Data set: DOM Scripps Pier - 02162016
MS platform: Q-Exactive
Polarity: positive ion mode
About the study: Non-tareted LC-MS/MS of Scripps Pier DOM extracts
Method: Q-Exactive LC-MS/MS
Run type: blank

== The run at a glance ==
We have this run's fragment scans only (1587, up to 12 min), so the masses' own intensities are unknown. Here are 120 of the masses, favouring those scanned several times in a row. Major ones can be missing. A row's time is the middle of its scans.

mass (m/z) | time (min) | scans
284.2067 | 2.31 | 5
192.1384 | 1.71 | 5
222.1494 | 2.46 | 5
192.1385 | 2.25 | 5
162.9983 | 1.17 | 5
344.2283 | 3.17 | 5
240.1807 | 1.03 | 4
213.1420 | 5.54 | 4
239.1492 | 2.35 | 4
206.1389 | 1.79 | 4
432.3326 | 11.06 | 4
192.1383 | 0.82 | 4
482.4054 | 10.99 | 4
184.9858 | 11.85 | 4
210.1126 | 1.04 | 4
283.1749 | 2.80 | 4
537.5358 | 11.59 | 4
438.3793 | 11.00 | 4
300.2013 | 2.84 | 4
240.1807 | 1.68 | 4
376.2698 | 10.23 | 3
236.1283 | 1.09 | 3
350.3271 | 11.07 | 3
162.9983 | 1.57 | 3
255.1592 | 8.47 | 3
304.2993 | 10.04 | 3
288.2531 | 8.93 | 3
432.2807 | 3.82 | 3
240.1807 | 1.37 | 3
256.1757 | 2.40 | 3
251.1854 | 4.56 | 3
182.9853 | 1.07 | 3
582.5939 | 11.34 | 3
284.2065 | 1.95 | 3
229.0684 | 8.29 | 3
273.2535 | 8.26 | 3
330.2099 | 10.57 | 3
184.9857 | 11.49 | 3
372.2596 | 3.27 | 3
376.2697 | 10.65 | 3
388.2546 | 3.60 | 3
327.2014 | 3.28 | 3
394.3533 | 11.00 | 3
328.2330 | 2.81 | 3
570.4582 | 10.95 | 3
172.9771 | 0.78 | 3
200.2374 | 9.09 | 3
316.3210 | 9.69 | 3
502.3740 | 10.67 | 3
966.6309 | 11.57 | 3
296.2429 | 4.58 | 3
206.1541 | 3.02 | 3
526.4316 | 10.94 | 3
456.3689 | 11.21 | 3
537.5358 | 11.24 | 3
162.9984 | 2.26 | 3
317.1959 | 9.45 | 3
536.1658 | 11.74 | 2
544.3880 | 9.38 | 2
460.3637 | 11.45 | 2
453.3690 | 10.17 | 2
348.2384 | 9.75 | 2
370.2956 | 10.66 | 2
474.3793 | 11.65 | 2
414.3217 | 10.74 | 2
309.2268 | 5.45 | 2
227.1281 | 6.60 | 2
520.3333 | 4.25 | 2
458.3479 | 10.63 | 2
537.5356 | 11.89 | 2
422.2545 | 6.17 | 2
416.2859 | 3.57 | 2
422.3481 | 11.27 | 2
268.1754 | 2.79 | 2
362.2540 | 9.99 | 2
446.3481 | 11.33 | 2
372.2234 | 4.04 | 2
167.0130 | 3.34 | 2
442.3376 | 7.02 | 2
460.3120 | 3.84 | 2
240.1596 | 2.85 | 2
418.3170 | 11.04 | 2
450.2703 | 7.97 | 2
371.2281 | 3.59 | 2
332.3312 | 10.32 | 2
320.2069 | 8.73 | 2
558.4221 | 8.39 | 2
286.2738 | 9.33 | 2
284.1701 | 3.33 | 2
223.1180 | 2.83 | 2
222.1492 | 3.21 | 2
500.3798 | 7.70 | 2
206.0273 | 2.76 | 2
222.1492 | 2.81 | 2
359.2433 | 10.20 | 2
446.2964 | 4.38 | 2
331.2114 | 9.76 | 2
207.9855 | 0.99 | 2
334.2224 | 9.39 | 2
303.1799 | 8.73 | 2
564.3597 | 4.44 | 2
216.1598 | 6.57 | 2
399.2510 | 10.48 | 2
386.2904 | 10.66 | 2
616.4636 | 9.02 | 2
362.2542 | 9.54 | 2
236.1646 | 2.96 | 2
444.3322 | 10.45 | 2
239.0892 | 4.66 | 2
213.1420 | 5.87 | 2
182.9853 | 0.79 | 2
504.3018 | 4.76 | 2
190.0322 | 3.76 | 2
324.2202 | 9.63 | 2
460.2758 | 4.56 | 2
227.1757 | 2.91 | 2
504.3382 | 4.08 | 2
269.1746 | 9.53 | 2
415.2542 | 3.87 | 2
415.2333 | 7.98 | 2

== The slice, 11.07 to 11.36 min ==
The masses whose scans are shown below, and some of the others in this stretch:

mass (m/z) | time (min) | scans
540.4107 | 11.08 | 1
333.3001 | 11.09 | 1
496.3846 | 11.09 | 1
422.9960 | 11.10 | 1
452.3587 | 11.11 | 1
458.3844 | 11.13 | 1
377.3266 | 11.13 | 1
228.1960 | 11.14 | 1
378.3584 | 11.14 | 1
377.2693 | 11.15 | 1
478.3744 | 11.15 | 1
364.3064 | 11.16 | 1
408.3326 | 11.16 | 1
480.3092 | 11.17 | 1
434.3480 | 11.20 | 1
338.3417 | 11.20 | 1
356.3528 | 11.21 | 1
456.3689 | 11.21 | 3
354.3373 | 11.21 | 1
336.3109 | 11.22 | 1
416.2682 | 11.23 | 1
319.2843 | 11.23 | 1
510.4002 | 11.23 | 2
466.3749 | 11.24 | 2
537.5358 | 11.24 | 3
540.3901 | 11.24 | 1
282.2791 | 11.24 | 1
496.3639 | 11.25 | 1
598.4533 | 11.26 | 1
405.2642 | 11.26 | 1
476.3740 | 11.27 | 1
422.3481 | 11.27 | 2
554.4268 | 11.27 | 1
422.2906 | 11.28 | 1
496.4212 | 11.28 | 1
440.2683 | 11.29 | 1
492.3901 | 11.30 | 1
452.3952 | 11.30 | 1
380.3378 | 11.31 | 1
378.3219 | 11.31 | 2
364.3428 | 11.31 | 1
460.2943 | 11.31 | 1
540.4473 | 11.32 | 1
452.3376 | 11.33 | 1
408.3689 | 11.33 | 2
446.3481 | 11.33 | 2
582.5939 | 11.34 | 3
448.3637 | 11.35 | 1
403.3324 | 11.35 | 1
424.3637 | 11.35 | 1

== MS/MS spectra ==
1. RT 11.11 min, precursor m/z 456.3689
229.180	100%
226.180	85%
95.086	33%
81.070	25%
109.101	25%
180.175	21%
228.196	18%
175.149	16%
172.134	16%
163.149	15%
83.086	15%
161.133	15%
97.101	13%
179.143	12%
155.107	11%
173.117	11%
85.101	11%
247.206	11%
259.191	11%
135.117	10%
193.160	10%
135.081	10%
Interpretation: Tentative composition C26H50NO5+. Confidence 0.86.
Assigned peaks: 81.070 C6H9+; 83.086 C6H11+; 85.101 C6H13+; 95.086 C7H11+; 97.101 C7H13+; 109.101 C8H13+; 135.081 C9H11O+; 135.117 C10H15+; 155.107 C9H15O2+; 161.133 C12H17+; 163.149 C12H19+; 172.134 C9H18NO2+; 173.117 C9H17O3+; 175.149 C13H19+; 179.143 C12H19O+; 180.175 C12H22N+; 193.160 C13H21O+; 226.180 C13H24NO2+; 228.196 C13H26NO2+; 229.180 C13H25O3+; 247.206 C17H27O+; 259.191 C14H27O4+

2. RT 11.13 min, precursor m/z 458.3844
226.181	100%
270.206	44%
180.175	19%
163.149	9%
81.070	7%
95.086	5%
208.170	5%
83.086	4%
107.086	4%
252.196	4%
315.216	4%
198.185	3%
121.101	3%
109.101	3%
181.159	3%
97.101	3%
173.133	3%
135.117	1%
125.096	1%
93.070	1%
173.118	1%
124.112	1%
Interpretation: Tentative composition C26H52NO5+. Confidence 0.78.
Assigned peaks: 81.070 C6H9+; 95.086 C7H11+; 163.149 C12H19+; 180.175 C12H22N+; 208.170 C13H22NO+; 226.181 C13H24NO2+; 270.206 C15H28NO3+

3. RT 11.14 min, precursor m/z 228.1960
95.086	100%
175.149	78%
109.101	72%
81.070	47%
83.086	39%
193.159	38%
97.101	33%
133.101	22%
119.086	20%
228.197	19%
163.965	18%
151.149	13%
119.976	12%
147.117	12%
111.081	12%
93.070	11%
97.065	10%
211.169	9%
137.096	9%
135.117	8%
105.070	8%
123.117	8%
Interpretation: The ion is C13H26NO2+. Confidence 1.00. Class: Fatty Acyls.
Assigned peaks: 81.070 C6H9+; 83.086 C6H11+; 93.070 C7H9+; 95.086 C7H11+; 97.065 C6H9O+; 97.101 C7H13+; 105.070 C8H9+; 109.101 C8H13+; 111.081 C7H11O+; 119.086 C9H11+; 123.117 C9H15+; 133.101 C10H13+; 135.117 C10H15+; 147.117 C11H15+; 151.149 C11H19+ (C2H7NO2 lost); 175.149 C13H19+ (2 H2O + NH3 lost); 193.159 C13H21O+ (H2O + NH3 lost); 211.169 C13H23O2+ (NH3 lost); 228.197 C13H26NO2+ precursor

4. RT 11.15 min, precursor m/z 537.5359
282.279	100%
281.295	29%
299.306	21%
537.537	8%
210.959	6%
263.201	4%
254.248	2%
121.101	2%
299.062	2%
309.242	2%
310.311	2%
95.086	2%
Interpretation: Likely N-[2-(hexadecanoylamino)ethyl]hexadecanamide, CCCCCCCCCCCCCCCC(=O)NCCNC(=O)CCCCCCCCCCCCCCC or a close isomer (C34H68N2O2, [M+H]+). Confidence 0.72. Class: Fatty Acyls.
Assigned peaks: 263.201 C17H27O2+; 281.295 C18H37N2+; 282.279 C18H36NO+; 299.306 C18H39N2O+; 537.537 C34H69N2O2+ precursor

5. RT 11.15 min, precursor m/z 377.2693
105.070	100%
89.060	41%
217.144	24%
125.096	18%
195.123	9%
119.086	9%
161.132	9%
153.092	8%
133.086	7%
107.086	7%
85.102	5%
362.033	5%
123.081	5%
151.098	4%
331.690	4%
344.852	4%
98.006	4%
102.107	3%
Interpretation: Tentative composition C23H37O4+. Confidence 0.74.
Assigned peaks: 85.102 C6H13+; 105.070 C8H9+; 107.086 C8H11+; 119.086 C9H11+; 123.081 C8H11O+; 125.096 C8H13O+; 151.098 C6H15O4+; 153.092 C9H13O2+; 161.132 C12H17+; 217.144 C11H21O4+

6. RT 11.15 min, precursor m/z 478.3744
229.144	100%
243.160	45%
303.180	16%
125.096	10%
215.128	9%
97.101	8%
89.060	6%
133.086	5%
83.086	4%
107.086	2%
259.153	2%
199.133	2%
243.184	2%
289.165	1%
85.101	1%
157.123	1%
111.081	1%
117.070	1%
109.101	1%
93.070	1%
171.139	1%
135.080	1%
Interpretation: Tentative composition C25H52NO7+. Another ion of the same compound would help confirm this. Confidence 0.64.
Assigned peaks: 97.101 C7H13+; 125.096 C8H13O+; 215.128 C11H19O4+; 229.144 C12H21O4+; 243.160 C13H23O4+

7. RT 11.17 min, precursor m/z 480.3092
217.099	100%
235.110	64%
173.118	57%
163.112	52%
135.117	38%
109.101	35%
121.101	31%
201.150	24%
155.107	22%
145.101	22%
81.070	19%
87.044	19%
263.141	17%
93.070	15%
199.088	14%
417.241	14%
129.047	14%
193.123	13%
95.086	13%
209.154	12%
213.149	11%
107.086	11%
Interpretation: Tentative composition C23H47NO7P+. Confidence 0.60. Class: Glycerophospholipids.
Assigned peaks: 81.070 C6H9+; 87.044 C4H7O2+; 93.070 C7H9+; 95.086 C7H11+; 107.086 C8H11+; 109.101 C8H13+; 121.101 C9H13+; 135.117 C10H15+; 145.101 C11H13+; 155.107 C9H15O2+; 163.112 C11H15O+; 173.118 C9H17O3+; 193.123 C12H17O2+; 201.150 C11H21O3+; 209.154 C13H21O2+; 213.149 C12H21O3+; 217.099 C10H18O3P+; 235.110 C10H20O4P+; 263.141 C12H24O4P+; 417.241 C21H38O6P+

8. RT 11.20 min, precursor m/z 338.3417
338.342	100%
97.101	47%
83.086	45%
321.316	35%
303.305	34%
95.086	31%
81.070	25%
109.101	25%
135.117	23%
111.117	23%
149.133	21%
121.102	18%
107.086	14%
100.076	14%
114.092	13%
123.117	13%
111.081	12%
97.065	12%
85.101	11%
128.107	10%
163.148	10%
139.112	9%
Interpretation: The ion is C22H44NO+. Confidence 1.00. Class: Fatty Acyls.
Assigned peaks: 81.070 C6H9+; 83.086 C6H11+; 85.101 C6H13+; 95.086 C7H11+; 97.065 C6H9O+; 97.101 C7H13+; 100.076 C5H10NO+; 107.086 C8H11+; 109.101 C8H13+; 111.081 C7H11O+; 111.117 C8H15+; 114.092 C6H12NO+; 121.102 C9H13+; 123.117 C9H15+; 128.107 C7H14NO+; 135.117 C10H15+; 139.112 C9H15O+; 149.133 C11H17+; 163.148 C12H19+; 303.305 C22H39+ (H2O + NH3 lost); 321.316 C22H41O+ (NH3 lost); 338.342 C22H44NO+ precursor

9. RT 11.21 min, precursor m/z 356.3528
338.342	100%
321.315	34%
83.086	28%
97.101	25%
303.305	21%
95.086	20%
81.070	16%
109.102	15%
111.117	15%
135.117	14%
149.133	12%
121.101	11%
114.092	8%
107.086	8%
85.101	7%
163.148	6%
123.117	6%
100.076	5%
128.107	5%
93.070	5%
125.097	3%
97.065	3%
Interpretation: The ion is C22H46NO2+. Confidence 1.00. Class: Fatty Acyls.
Assigned peaks: 81.070 C6H9+; 83.086 C6H11+; 85.101 C6H13+; 93.070 C7H9+; 95.086 C7H11+; 97.101 C7H13+; 100.076 C5H10NO+; 107.086 C8H11+; 109.102 C8H13+; 111.117 C8H15+; 114.092 C6H12NO+; 121.101 C9H13+; 123.117 C9H15+; 128.107 C7H14NO+; 135.117 C10H15+; 149.133 C11H17+; 163.148 C12H19+; 303.305 C22H39+ (2 H2O + NH3 lost); 321.315 C22H41O+ (H2O + NH3 lost); 338.342 C22H44NO+ (H2O lost)

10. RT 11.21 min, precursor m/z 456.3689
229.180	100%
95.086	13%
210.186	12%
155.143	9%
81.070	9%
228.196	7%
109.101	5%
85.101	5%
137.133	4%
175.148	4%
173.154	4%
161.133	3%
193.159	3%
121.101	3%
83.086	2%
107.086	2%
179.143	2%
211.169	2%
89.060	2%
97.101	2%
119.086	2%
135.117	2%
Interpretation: The ion is C26H50NO5+. Confidence 0.96. Class: Glycerolipids.
Assigned peaks: 81.070 C6H9+; 85.101 C6H13+; 95.086 C7H11+; 109.101 C8H13+; 137.133 C10H17+; 155.143 C10H19O+; 210.186 C13H24NO+; 228.196 C13H26NO2+; 229.180 C13H25O3+

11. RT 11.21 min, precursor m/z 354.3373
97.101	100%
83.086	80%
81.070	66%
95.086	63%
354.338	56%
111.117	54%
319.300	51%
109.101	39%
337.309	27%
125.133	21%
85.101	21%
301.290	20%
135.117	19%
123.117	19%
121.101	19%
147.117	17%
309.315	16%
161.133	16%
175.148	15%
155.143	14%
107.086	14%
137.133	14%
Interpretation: Level 3: related to the [M+H]+ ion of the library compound, NCCCCCCCCCCCCCCCC(=O)C1CCCCC1, with +O (+15.9949 Da). (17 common, 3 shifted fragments) So [M+H]+ of C22H43NO2. The link is tentative.
Assigned peaks: 81.070 C6H9+; 83.086 C6H11+; 85.101 C6H13+; 95.086 C7H11+; 97.101 C7H13+; 107.086 C8H11+; 109.101 C8H13+; 111.117 C8H15+; 121.101 C9H13+; 123.117 C9H15+; 125.133 C9H17+; 135.117 C10H15+; 319.300 C22H39O+ (H2O + NH3 lost); 354.338 C22H44NO2+ precursor

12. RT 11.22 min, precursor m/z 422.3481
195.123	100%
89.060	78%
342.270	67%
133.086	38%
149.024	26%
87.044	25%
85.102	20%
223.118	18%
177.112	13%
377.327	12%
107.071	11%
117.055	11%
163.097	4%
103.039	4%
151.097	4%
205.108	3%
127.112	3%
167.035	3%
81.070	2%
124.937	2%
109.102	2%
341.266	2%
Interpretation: C22H48NO6+; most likely C22H44O6 as [M+NH4]+. No structure assigned. Confidence 0.91.
Assigned peaks: 85.102 C6H13+; 87.044 C4H7O2+; 107.071 C4H11O3+; 117.055 C5H9O3+; 163.097 C7H15O4+; 195.123 C8H19O5+; 223.118 C9H19O6+; 377.327 C21H45O5+ (CH3NO lost)

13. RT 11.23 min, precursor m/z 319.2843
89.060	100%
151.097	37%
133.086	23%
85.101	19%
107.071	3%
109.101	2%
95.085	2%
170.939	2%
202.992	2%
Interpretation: [M+H]+, C18H38O4, CCCCCCCCCCCCOCCOCCOCCO, Triethylene Glycol Monododecyl Ether [level 2] Branching and double-bond position are not determined by this spectrum.
Assigned peaks: 85.101 C6H13+; 107.071 C4H11O3+; 151.097 C6H15O4+

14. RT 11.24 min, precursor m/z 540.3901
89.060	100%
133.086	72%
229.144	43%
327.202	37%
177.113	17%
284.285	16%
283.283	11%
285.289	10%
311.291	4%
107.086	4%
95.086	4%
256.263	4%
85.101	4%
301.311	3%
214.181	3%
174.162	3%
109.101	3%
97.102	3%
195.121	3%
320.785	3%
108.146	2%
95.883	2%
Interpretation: Tentative composition C30H54NO7+. Confidence 0.66.
Assigned peaks: 229.144 C12H21O4+

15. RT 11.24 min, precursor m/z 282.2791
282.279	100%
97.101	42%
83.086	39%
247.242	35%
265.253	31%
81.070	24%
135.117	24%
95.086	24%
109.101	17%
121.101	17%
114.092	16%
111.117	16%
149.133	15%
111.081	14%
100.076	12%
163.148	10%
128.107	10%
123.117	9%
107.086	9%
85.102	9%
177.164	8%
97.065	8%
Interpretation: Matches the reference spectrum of FA 18:1 amide: C18H35NO, ion [M+H]+. Double-bond position and branching are not determined. Belongs to fatty acid amide.
Assigned peaks: 81.070 C6H9+; 83.086 C6H11+; 85.102 C6H13+; 95.086 C7H11+; 97.065 C6H9O+; 97.101 C7H13+; 100.076 C5H10NO+; 107.086 C8H11+; 109.101 C8H13+; 111.081 C7H11O+; 111.117 C8H15+; 114.092 C6H12NO+; 121.101 C9H13+; 123.117 C9H15+; 128.107 C7H14NO+; 135.117 C10H15+; 149.133 C11H17+; 247.242 C18H31+ (H2O + NH3 lost); 265.253 C18H33O+ (NH3 lost); 282.279 C18H36NO+ precursor

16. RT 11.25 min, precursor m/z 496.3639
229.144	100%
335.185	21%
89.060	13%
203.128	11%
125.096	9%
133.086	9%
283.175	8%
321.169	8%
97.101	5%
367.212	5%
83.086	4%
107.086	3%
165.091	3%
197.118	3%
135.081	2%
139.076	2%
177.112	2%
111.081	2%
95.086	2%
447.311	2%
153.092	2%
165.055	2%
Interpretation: C28H50NO6+; most likely C28H46O6 as [M+NH4]+. No structure assigned. Confidence 0.85.
Assigned peaks: 97.101 C7H13+; 125.096 C8H13O+; 203.128 C10H19O4+; 229.144 C12H21O4+; 367.212 C20H31O6+

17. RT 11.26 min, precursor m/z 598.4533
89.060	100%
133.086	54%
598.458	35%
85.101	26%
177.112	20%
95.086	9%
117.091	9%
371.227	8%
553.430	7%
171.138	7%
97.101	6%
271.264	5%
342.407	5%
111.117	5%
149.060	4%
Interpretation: C30H64NO10+; most likely C30H60O10 as [M+NH4]+. No structure assigned. Confidence 0.95. Class: Carboxylic acids and derivatives.
Assigned peaks: 85.101 C6H13+; 89.060 C4H9O2+; 95.086 C7H11+; 97.101 C7H13+; 111.117 C8H15+; 117.091 C6H13O2+; 133.086 C6H13O3+; 149.060 C9H9O2+; 171.138 C10H19O2+; 177.112 C8H17O4+; 271.264 C17H35O2+; 371.227 C16H35O9+; 553.430 C29H61O9+ (CH3NO lost); 598.458 C30H64NO10+ precursor
Ranked candidates for C30H60O10 [M+NH4]+: CCCCCCCCCCCCCC(=O)OCCOCCOCCOCCOCCOCCOCCOCCO (0.22); not listed (0.78)

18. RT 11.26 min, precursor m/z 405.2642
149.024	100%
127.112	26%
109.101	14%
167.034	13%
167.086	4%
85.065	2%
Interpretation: Tentative composition C24H37O5+. Another ion of the same compound would help confirm this. Confidence 0.81.
Assigned peaks: 109.101 C8H13+; 127.112 C8H15O+; 149.024 C8H5O3+; 167.034 C8H7O4+

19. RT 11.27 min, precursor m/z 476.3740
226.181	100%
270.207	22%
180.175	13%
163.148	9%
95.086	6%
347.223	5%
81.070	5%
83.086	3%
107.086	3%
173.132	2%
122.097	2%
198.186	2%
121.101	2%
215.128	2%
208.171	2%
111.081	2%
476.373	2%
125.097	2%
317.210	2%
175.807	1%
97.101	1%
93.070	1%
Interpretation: Tentative composition C29H50NO4+. Confidence 0.83.
Assigned peaks: 81.070 C6H9+; 95.086 C7H11+; 163.148 C12H19+; 180.175 C12H22N+; 226.181 C13H24NO2+; 270.207 C15H28NO3+; 347.223 C21H31O4+; 476.373 C29H50NO4+ precursor

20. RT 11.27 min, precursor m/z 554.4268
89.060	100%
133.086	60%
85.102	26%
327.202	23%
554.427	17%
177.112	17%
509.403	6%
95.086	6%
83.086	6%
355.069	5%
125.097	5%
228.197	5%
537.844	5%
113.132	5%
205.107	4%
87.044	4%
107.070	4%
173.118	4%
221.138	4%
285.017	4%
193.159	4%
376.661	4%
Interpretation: C28H60NO9+; most likely C28H56O9 as [M+NH4]+. No structure assigned. Confidence 0.93. Class: Carboxylic acids and derivatives.
Assigned peaks: 83.086 C6H11+; 85.102 C6H13+; 87.044 C4H7O2+; 89.060 C4H9O2+; 95.086 C7H11+; 107.070 C4H11O3+; 113.132 C8H17+; 125.097 C8H13O+; 133.086 C6H13O3+; 173.118 C9H17O3+; 177.112 C8H17O4+; 205.107 C9H17O5+; 228.197 C13H26NO2+; 327.202 C14H31O8+; 554.427 C28H60NO9+ precursor
Ranked candidates for C28H56O9 [M+NH4]+: CCCCCCCCCCCCCOCCOCCOCCOCCOCCOCCOCCOC=O (in silico) (0.14); not listed (0.86)

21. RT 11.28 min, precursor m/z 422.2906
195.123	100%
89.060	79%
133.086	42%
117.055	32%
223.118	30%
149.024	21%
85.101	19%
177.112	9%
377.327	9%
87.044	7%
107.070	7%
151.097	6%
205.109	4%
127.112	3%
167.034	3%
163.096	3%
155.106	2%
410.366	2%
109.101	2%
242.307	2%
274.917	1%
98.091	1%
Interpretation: Tentative composition C24H40NO5+. Confidence 0.84.
Assigned peaks: 85.101 C6H13+; 87.044 C4H7O2+; 107.070 C4H11O3+; 117.055 C5H9O3+; 149.024 C8H5O3+; 151.097 C6H15O4+; 195.123 C8H19O5+

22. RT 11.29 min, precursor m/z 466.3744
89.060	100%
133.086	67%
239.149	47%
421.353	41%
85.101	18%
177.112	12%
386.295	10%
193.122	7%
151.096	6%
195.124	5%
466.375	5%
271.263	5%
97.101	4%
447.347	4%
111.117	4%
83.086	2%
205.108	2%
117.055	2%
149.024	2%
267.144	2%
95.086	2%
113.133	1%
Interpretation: C24H52NO7+; most likely C24H48O7 as [M+NH4]+. No structure assigned. Confidence 0.94. Class: Carboxylic acids and derivatives.
Assigned peaks: 85.101 C6H13+; 97.101 C7H13+; 151.096 C6H15O4+; 193.122 C12H17O2+; 195.124 C8H19O5+; 239.149 C10H23O6+; 271.263 C17H35O2+; 421.353 C23H49O6+ (CH3NO lost); 466.375 C24H52NO7+ precursor

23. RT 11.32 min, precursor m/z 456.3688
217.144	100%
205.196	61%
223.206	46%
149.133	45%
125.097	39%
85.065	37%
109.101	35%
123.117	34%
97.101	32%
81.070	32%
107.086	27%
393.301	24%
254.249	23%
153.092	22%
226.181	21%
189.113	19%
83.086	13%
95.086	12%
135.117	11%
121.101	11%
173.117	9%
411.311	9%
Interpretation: Tentative composition C26H50NO5+. Confidence 0.89.
Assigned peaks: 81.070 C6H9+; 83.086 C6H11+; 85.065 C5H9O+; 95.086 C7H11+; 97.101 C7H13+; 107.086 C8H11+; 109.101 C8H13+; 121.101 C9H13+; 123.117 C9H15+; 125.097 C8H13O+; 135.117 C10H15+; 149.133 C11H17+; 153.092 C9H13O2+; 173.117 C9H17O3+; 189.113 C9H17O4+; 205.196 C15H25+; 217.144 C11H21O4+; 223.206 C15H27O+; 226.181 C13H24NO2+; 254.249 C16H32NO+; 393.301 C24H41O4+; 411.311 C24H43O5+ (C2H7N lost)

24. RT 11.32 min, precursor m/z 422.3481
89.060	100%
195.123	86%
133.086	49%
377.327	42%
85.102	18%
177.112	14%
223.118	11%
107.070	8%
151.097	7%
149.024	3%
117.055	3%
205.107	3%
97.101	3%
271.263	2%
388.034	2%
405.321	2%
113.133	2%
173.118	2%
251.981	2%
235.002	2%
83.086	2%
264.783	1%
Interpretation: C22H48NO6+; most likely C22H44O6 as [M+NH4]+. No structure assigned. Confidence 0.94. Class: Carboxylic acids and derivatives.
Assigned peaks: 85.102 C6H13+; 107.070 C4H11O3+; 151.097 C6H15O4+; 195.123 C8H19O5+; 223.118 C9H19O6+; 377.327 C21H45O5+ (CH3NO lost)
Ranked candidates for C22H44O6 [M+NH4]+: CCCCCCCCCCCCCOCCOCCOCCOCCOC=O (in silico) (0.12); not listed (0.88)

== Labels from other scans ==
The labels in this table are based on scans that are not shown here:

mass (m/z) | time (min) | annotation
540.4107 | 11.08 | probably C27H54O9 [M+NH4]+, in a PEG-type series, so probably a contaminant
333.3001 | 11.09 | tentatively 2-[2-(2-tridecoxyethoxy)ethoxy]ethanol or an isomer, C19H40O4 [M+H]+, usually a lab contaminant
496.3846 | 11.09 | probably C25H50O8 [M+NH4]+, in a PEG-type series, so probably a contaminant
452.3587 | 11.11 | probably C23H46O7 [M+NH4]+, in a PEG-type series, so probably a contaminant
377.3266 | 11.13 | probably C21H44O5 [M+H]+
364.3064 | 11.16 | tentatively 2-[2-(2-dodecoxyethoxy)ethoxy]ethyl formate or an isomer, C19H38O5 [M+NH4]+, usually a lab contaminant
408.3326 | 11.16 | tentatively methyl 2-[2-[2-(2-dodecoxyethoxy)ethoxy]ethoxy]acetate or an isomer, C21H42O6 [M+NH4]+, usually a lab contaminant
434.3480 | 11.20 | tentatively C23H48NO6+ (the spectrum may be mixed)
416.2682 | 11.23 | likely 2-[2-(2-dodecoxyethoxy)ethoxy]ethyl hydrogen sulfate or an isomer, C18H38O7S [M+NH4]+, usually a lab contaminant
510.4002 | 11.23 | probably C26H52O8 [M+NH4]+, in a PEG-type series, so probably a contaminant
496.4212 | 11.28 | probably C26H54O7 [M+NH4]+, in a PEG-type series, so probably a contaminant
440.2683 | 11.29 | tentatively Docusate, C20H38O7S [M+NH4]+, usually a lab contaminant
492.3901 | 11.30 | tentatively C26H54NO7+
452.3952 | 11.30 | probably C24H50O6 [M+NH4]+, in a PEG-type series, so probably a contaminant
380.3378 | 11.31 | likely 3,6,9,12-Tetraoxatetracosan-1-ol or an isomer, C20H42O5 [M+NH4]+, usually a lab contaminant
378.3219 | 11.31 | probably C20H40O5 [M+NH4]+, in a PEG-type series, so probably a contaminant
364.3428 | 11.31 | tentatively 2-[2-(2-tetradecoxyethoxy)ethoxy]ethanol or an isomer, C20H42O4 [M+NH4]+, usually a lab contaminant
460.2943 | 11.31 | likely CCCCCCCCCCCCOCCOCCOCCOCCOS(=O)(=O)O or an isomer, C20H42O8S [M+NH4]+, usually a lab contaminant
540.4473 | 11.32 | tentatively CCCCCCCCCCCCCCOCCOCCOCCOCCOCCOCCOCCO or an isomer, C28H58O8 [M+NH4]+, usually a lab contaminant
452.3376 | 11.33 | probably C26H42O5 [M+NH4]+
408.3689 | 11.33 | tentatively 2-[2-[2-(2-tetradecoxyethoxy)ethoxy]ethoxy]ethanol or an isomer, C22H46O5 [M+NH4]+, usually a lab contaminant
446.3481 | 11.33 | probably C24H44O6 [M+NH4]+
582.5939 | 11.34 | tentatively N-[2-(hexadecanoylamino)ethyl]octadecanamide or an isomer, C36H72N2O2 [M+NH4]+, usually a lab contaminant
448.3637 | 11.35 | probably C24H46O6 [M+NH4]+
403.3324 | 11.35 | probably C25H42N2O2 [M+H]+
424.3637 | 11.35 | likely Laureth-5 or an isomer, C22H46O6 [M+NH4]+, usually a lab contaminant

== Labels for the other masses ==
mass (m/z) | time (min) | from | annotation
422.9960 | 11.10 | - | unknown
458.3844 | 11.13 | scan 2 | tentatively C26H52NO5+
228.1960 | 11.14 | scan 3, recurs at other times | C13H26NO2+ (perhaps background, or a peak's tail)
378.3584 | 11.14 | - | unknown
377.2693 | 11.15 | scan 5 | tentatively C23H37O4+
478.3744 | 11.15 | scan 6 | tentatively C25H52NO7+
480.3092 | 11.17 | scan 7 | tentatively C23H47NO7P+
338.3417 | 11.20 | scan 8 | C22H44NO+
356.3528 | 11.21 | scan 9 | C22H46NO2+
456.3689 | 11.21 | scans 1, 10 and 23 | tentatively C26H50NO5+
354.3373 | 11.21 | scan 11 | probably C22H43NO2 [M+H]+
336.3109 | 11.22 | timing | probably [M+NH4]+ of the molecule that gives 319.2843 (putatively Triethylene Glycol Monododecyl Ether or an isomer), usually a lab contaminant
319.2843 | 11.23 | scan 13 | putatively Triethylene Glycol Monododecyl Ether or an isomer, C18H38O4 [M+H]+, usually a lab contaminant
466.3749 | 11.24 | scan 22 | probably C24H48O7 [M+NH4]+, in a PEG-type series, so probably a contaminant
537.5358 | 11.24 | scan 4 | likely N-[2-(hexadecanoylamino)ethyl]hexadecanamide or an isomer, C34H68N2O2 [M+H]+, usually a lab contaminant
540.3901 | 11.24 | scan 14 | tentatively C30H54NO7+
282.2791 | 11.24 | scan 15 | putatively FA 18:1 amide, C18H35NO [M+H]+, usually a lab contaminant
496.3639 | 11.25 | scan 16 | probably C28H46O6 [M+NH4]+
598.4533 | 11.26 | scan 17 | probably C30H60O10 [M+NH4]+, in a PEG-type series, so probably a contaminant
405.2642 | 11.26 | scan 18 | tentatively C24H37O5+
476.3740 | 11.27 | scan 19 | tentatively C29H50NO4+
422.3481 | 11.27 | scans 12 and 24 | probably C22H44O6 [M+NH4]+, in a PEG-type series, so probably a contaminant
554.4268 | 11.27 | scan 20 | probably C28H56O9 [M+NH4]+, in a PEG-type series, so probably a contaminant
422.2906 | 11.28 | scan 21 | tentatively C24H40NO5+

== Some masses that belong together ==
- At 11.23 min, 2 masses probably come from one molecule, putatively Triethylene Glycol Monododecyl Ether or an isomer (C18H38O4), usually a lab contaminant: 319.2843 [M+H]+ and 336.3109 [M+NH4]+.